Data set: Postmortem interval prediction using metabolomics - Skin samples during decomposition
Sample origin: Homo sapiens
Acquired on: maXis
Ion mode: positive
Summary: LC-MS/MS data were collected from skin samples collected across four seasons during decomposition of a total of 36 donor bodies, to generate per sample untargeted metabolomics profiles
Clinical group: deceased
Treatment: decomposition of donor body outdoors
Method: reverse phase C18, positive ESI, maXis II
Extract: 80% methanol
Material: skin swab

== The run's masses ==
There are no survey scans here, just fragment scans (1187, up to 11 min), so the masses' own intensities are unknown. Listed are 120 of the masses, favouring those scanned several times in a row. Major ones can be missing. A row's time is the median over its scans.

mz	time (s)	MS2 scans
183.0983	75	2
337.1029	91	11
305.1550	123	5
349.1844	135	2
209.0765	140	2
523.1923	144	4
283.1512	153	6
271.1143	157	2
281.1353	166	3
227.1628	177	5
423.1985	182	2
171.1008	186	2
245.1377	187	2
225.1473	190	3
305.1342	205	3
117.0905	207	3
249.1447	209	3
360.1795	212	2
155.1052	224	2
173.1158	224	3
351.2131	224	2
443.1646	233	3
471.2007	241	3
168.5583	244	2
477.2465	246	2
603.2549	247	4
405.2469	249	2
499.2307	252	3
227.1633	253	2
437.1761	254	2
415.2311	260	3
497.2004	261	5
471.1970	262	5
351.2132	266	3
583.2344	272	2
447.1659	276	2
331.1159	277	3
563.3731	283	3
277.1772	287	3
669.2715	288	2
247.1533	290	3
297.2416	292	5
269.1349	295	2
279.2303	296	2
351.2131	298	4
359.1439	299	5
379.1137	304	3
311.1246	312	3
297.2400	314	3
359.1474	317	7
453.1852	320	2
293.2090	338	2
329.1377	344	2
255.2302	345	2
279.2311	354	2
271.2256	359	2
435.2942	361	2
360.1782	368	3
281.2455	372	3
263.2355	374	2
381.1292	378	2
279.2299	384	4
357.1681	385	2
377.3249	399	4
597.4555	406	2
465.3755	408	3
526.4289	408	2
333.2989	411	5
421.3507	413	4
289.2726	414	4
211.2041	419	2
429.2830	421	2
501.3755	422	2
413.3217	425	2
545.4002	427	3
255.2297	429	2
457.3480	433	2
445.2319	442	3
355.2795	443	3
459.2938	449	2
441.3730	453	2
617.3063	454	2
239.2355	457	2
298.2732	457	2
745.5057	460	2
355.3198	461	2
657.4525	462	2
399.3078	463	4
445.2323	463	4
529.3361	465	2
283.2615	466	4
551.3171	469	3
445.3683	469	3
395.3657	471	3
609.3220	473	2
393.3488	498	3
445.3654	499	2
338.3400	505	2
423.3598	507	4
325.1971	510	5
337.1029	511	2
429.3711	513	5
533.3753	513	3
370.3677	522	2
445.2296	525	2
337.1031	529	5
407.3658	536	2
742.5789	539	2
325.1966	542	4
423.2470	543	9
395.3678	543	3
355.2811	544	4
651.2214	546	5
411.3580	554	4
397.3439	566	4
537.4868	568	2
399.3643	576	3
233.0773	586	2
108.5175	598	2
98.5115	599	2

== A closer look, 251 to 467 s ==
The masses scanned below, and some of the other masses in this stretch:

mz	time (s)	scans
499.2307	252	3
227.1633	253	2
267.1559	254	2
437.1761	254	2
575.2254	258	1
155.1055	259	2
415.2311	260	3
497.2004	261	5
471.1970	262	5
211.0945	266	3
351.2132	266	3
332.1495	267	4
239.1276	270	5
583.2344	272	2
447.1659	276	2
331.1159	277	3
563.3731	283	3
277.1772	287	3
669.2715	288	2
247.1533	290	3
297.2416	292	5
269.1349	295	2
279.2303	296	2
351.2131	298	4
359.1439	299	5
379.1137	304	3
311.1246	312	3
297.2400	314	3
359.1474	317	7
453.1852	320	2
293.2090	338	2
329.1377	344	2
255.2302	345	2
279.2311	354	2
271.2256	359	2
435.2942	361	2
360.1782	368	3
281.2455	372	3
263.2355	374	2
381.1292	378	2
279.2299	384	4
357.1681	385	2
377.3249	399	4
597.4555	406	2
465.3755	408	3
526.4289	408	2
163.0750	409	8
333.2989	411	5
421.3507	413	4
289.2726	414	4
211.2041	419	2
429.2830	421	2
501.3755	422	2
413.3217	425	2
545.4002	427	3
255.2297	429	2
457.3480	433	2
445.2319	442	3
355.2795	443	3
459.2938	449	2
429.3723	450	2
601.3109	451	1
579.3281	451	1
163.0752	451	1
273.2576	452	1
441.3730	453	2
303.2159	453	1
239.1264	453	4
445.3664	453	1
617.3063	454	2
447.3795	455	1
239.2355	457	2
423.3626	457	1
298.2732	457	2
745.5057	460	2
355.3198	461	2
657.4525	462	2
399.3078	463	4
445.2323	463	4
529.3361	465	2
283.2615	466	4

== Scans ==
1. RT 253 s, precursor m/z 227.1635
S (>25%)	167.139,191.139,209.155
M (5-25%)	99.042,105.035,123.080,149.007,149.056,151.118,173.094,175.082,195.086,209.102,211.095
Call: Likely formula C13H22O3 ([M+H]+, ion C13H23O3+).

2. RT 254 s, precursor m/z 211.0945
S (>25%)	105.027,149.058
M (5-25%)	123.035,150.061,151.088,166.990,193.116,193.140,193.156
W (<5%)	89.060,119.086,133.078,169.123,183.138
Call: Ion formula C11H15O4+; adduct and structure open. This scan alone may not settle the call. Some main peaks are unassigned, so the spectrum may be mixed.

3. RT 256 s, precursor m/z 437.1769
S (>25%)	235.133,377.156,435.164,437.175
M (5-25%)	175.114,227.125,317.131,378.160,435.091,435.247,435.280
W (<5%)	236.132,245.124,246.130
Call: Tentative composition C20H30NaO9+.

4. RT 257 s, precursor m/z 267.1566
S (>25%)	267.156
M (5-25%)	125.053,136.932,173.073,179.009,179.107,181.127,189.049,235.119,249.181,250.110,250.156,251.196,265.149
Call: Tentative composition C15H23O4+. This scan alone may not settle the call.

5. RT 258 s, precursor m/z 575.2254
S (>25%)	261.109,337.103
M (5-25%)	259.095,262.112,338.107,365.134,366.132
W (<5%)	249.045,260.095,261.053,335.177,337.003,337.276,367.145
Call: Likely formula C31H36O9 ([M+Na]+, ion C31H36NaO9+). This scan alone may not settle the call.
Fragment ions: 261.109: C13H18NaO4+ | 337.103: C18H18NaO5+ | 365.134: C20H22NaO5+

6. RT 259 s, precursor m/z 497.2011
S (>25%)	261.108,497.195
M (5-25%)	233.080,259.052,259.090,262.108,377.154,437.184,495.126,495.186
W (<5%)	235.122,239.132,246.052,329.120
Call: Tentative composition C24H33O11+. This spectrum alone may not be enough to confirm it. Some main peaks are unassigned, so the spectrum may be mixed.

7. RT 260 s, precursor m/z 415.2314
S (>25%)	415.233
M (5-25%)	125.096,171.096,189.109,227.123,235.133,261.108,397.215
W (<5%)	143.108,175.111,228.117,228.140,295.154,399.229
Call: Tentative composition C21H35O8+. Possibly formed in the source.

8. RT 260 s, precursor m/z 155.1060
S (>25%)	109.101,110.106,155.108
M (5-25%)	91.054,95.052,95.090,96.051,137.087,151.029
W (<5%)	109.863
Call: Likely formula C9H14O2 ([M+H]+, ion C9H15O2+). This scan alone may not settle the call.
Fragment ions: 91.054: C7H7+ | 109.101: C8H13+ loss of CH2O2 | 155.108: precursor
Chance of each structure for C9H14O2 [M+H]+: Boschnialactone, CC1CCC2CC(=O)OCC12: 10% | 1-methyl-2-oxabicyclo[3.3.1]nonan-3-one, CC12CCCC(CC(=O)O1)C2: 3% | something else: 87%

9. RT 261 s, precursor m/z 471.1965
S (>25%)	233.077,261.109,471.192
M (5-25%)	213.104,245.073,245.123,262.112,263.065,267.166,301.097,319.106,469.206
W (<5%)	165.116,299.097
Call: Likely formula C24H32O8 ([M+Na]+, ion C24H32NaO8+). This scan alone may not settle the call.
Fragment ions: 233.077: C11H14NaO4+ | 261.109: C13H18NaO4+

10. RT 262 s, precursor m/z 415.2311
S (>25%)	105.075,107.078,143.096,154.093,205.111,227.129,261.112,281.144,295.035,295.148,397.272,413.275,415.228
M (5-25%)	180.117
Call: Tentative composition C21H35O8+. Another ion of the same compound would help confirm this. Some main peaks are unassigned, so the spectrum may be mixed.

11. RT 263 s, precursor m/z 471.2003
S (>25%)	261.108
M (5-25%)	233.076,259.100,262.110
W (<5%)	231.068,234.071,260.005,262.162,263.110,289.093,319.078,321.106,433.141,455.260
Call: Likely formula C24H32O8 ([M+Na]+, ion C24H32NaO8+). This scan alone may not settle the call.
Fragment ions: 231.068: C13H11O4+ | 261.108: C13H18NaO4+ | 321.106: C18H18NaO4+

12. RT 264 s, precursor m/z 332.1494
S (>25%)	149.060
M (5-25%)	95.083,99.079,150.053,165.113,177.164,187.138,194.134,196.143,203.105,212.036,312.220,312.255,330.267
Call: Tentative composition C18H22NO5+.
Fragment ions: 99.079: C6H11O+ | 149.060: C9H9O2+ | 203.105: C13H15O2+

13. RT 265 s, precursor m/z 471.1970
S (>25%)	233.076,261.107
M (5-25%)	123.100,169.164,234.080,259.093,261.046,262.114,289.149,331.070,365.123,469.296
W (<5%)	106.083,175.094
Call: Likely formula C24H32O8 ([M+Na]+, ion C24H32NaO8+). This scan alone may not settle the call.
Fragment ions: 233.076: C11H14NaO4+ | 259.093: C13H16NaO4+ | 261.107: C13H18NaO4+

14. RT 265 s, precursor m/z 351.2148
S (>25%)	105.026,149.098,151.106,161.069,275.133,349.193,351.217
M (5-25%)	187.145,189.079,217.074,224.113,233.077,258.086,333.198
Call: Tentative composition C20H31O5+. This scan alone may not settle the call. Some main peaks are unassigned, so the spectrum may be mixed.

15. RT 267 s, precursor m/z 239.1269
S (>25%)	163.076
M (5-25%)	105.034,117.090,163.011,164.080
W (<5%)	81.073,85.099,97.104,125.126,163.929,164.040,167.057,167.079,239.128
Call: Likely formula C13H18O4 ([M+H]+, ion C13H19O4+). Class: Benzene and substituted derivatives. This scan alone may not settle the call.
Fragment ions: 105.034: C7H5O+ | 117.090: C6H13O2+ | 163.076: C10H11O2+ loss of C3H8O2 | 239.128: precursor
Chance of each structure for C13H18O4 [M+H]+: 1-(2-hydroxypropoxy)propan-2-yl benzoate, CC(O)COCC(C)OC(=O)c1ccccc1: 17% | 1-(1-hydroxypropan-2-yloxy)propan-2-yl benzoate, CC(CO)OCC(C)OC(=O)c1ccccc1: 8% | 2-(2-hydroxypropoxy)propyl benzoate, CC(O)COC(C)COC(=O)c1ccccc1: 8% | 3-(3-hydroxypropoxy)propyl benzoate, O=C(OCCCOCCCO)c1ccccc1: 5% | 2-(1-hydroxypropan-2-yloxy)propyl benzoate, CC(CO)OC(C)COC(=O)c1ccccc1: 4% | something else: 58%

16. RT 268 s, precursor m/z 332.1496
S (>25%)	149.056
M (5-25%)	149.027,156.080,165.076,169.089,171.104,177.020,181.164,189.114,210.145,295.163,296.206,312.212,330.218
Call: Tentative composition C18H22NO5+. This scan alone may not settle the call. Some main peaks are unassigned, so the spectrum may be mixed.

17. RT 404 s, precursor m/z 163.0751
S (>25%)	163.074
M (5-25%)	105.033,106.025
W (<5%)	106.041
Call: Tentative composition C10H11O2+.
Fragment ions: 105.033: C7H5O+ loss of C3H6O | 163.074: precursor
Chance of each structure for C10H10O2 [M+H]+: Allyl benzoate, C=CCOC(=O)c1ccccc1: 31% | Benzoylacetone, CC(=O)CC(=O)c1ccccc1: 15% | something else: 54%

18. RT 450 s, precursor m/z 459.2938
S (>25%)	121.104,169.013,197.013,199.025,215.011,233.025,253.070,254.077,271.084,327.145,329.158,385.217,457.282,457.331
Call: Tentative composition C24H43O8+. This scan alone may not settle the call. Some main peaks are unassigned, so the spectrum may be mixed.

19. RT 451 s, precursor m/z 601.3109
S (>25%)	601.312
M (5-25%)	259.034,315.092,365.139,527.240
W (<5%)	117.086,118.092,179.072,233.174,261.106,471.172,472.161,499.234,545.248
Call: Likely formula C28H51O10P ([M+Na]+, ion C28H51NaO10P+). This scan alone may not settle the call.
Fragment ions: 179.072: C10H11O3+ | 233.174: C12H25O4+ | 471.172: C20H33NaO9P+ | 527.240: C24H41NaO9P+ loss of C4H10O | 545.248: C24H43NaO10P+ loss of C4H8 | 601.312: precursor

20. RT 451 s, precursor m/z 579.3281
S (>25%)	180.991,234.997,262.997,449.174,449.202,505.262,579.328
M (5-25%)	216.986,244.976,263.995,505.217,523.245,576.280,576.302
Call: Comes out with scan 19, and together they fit one molecule, C28H51O10P, as [M+Na]+ there and [M+H]+ here. So this ion is probably C28H52O10P+.

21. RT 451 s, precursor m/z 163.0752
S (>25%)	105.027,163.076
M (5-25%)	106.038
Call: Ion formula C10H11O2+; adduct and structure open. This scan alone may not settle the call.

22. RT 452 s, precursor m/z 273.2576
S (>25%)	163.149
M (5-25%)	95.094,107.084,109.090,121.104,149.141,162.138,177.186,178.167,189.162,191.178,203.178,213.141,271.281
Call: Formula candidates: C20H33+, score 0.59. Under C20H33+: peaks explained: 203.178 C15H23+, 191.178 C14H23+, 189.162 C14H21+, 163.149 C12H19+, 107.084 C8H11+. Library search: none.

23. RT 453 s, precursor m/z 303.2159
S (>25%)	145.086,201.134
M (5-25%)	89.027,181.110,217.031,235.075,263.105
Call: Likely formula C16H30O5 ([M+H]+, ion C16H31O5+). This scan alone may not settle the call.
Fragment ions: 145.086: C7H13O3+
Chance of each structure for C16H30O5 [M+H]+: dibutyl 2-butoxybutanedioate, CCCCOC(=O)CC(OCCCC)C(=O)OCCCC: 23% | bis(2-methylpropyl) 2-(2-methylpropoxy)butanedioate, CC(C)COC(=O)CC(OCC(C)C)C(=O)OCC(C)C: 5% | something else: 72%

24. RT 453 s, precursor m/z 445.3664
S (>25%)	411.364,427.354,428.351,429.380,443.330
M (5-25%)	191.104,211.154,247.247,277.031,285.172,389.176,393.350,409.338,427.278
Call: Tentative composition C29H49O3+. Some main peaks are unassigned, so the spectrum may be mixed.

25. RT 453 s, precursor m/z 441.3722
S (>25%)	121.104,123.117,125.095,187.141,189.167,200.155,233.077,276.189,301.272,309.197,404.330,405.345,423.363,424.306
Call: Tentative composition C30H49O2+. Some main peaks are unassigned, so the spectrum may be mixed.

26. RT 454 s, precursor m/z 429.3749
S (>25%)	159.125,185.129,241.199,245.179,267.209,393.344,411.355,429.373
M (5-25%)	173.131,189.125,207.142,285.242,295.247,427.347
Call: Tentative composition C29H49O2+. This scan alone may not settle the call. Some main peaks are unassigned, so the spectrum may be mixed.

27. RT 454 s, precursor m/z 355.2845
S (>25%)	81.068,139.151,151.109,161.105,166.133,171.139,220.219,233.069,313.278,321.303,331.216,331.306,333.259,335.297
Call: Tentative composition C21H39O4+. This scan alone may not settle the call. Some main peaks are unassigned, so the spectrum may be mixed.

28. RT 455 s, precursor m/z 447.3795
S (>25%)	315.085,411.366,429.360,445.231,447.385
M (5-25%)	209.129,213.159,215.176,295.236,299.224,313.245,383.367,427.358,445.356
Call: Tentative composition C29H51O3+. This scan alone may not settle the call. Some main peaks are unassigned, so the spectrum may be mixed.

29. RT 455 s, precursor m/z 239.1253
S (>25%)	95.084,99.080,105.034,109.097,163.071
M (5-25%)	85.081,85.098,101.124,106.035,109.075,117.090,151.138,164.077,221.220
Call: Ion formula C13H19O4+; adduct and structure open. This scan alone may not settle the call.

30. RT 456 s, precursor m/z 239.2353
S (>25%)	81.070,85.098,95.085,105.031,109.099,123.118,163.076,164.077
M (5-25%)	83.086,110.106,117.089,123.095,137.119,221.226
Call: Tentative composition C16H31O+. Some main peaks are unassigned, so the spectrum may be mixed.

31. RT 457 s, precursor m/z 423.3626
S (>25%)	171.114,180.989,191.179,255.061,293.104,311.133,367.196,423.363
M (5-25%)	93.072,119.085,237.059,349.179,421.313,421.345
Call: Tentative composition C30H47O+. Another ion of the same compound would help confirm this. Some main peaks are unassigned, so the spectrum may be mixed.

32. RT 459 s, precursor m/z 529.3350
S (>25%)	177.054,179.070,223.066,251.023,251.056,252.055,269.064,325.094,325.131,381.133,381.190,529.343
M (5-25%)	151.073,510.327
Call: Tentative composition C28H49O9+. This scan alone may not settle the call. Some main peaks are unassigned, so the spectrum may be mixed.

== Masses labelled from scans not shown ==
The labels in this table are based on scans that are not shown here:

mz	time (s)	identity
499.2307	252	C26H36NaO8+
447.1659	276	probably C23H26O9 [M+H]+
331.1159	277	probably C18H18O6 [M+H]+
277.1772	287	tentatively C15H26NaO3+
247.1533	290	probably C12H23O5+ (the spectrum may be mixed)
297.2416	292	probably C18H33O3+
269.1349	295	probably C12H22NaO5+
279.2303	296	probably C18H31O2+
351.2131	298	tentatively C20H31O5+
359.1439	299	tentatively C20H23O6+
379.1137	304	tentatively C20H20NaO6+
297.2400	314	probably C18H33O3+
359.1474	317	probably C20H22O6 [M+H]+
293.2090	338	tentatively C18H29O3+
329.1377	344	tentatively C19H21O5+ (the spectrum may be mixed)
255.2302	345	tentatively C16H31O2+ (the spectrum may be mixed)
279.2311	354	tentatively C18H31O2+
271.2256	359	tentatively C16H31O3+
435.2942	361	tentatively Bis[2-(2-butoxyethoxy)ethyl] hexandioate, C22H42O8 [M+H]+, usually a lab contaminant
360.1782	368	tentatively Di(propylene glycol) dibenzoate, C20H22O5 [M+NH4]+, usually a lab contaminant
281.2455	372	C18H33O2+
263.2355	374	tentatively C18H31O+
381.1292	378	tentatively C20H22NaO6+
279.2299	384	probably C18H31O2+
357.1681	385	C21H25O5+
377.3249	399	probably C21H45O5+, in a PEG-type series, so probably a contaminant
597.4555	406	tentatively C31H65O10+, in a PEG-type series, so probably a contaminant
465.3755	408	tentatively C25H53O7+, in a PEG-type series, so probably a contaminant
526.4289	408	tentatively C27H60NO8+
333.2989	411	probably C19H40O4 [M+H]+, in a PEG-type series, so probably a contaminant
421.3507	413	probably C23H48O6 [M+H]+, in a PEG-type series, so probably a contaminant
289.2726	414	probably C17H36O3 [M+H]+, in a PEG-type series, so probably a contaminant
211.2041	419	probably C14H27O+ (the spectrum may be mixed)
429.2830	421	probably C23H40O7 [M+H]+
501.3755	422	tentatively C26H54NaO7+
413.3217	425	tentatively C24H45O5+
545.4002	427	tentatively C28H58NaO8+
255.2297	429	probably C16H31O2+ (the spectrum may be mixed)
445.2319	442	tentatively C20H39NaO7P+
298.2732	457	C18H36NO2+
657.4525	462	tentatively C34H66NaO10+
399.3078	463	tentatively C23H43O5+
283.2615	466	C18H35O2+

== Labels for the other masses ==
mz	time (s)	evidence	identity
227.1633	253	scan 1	probably C13H22O3 [M+H]+
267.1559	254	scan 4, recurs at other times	tentatively C15H23O4+ (perhaps background, or a peak's tail)
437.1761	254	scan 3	tentatively C20H30NaO9+
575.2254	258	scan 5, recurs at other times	probably C31H36O9 [M+Na]+ (perhaps background, or a peak's tail)
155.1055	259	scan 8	probably C9H14O2 [M+H]+
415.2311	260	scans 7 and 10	tentatively C21H35O8+
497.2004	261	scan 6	tentatively C24H33O11+ (the spectrum may be mixed)
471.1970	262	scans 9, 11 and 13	probably C24H32O8 [M+Na]+
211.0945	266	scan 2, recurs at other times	probably C11H15O4+ (the spectrum may be mixed) (perhaps background, or a peak's tail)
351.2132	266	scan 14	tentatively C20H31O5+ (the spectrum may be mixed)
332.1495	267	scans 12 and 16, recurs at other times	tentatively C18H22NO5+ (perhaps background, or a peak's tail)
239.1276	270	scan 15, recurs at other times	probably C13H18O4 [M+H]+ (perhaps background, or a peak's tail)
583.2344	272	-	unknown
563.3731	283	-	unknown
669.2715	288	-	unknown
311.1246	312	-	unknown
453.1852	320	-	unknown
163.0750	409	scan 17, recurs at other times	tentatively C10H11O2+ (perhaps background, or a peak's tail)
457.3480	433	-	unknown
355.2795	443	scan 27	tentatively C21H39O4+ (the spectrum may be mixed)
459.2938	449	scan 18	tentatively C24H43O8+ (the spectrum may be mixed)
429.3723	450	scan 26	tentatively C29H49O2+ (the spectrum may be mixed)
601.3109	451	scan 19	probably C28H51O10P [M+Na]+
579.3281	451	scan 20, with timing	probably [M+H]+ of the molecule that gives 601.3109 (C28H51O10P)
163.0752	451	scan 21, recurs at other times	probably C10H11O2+ (perhaps background, or a peak's tail)
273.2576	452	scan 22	unknown
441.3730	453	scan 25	tentatively C30H49O2+ (the spectrum may be mixed)
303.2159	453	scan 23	probably C16H30O5 [M+H]+
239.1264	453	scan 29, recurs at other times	probably C13H19O4+ (perhaps background, or a peak's tail)
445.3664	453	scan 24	tentatively C29H49O3+ (the spectrum may be mixed)
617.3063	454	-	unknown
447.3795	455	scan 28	tentatively C29H51O3+ (the spectrum may be mixed)
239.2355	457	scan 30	tentatively C16H31O+ (the spectrum may be mixed)
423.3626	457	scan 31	tentatively C30H47O+ (the spectrum may be mixed)
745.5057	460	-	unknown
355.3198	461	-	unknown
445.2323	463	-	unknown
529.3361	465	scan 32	tentatively C28H49O9+ (the spectrum may be mixed)

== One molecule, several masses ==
- At 451 s, 2 masses probably come from one molecule, C28H51O10P: 601.3109 [M+Na]+ and 579.3281 [M+H]+.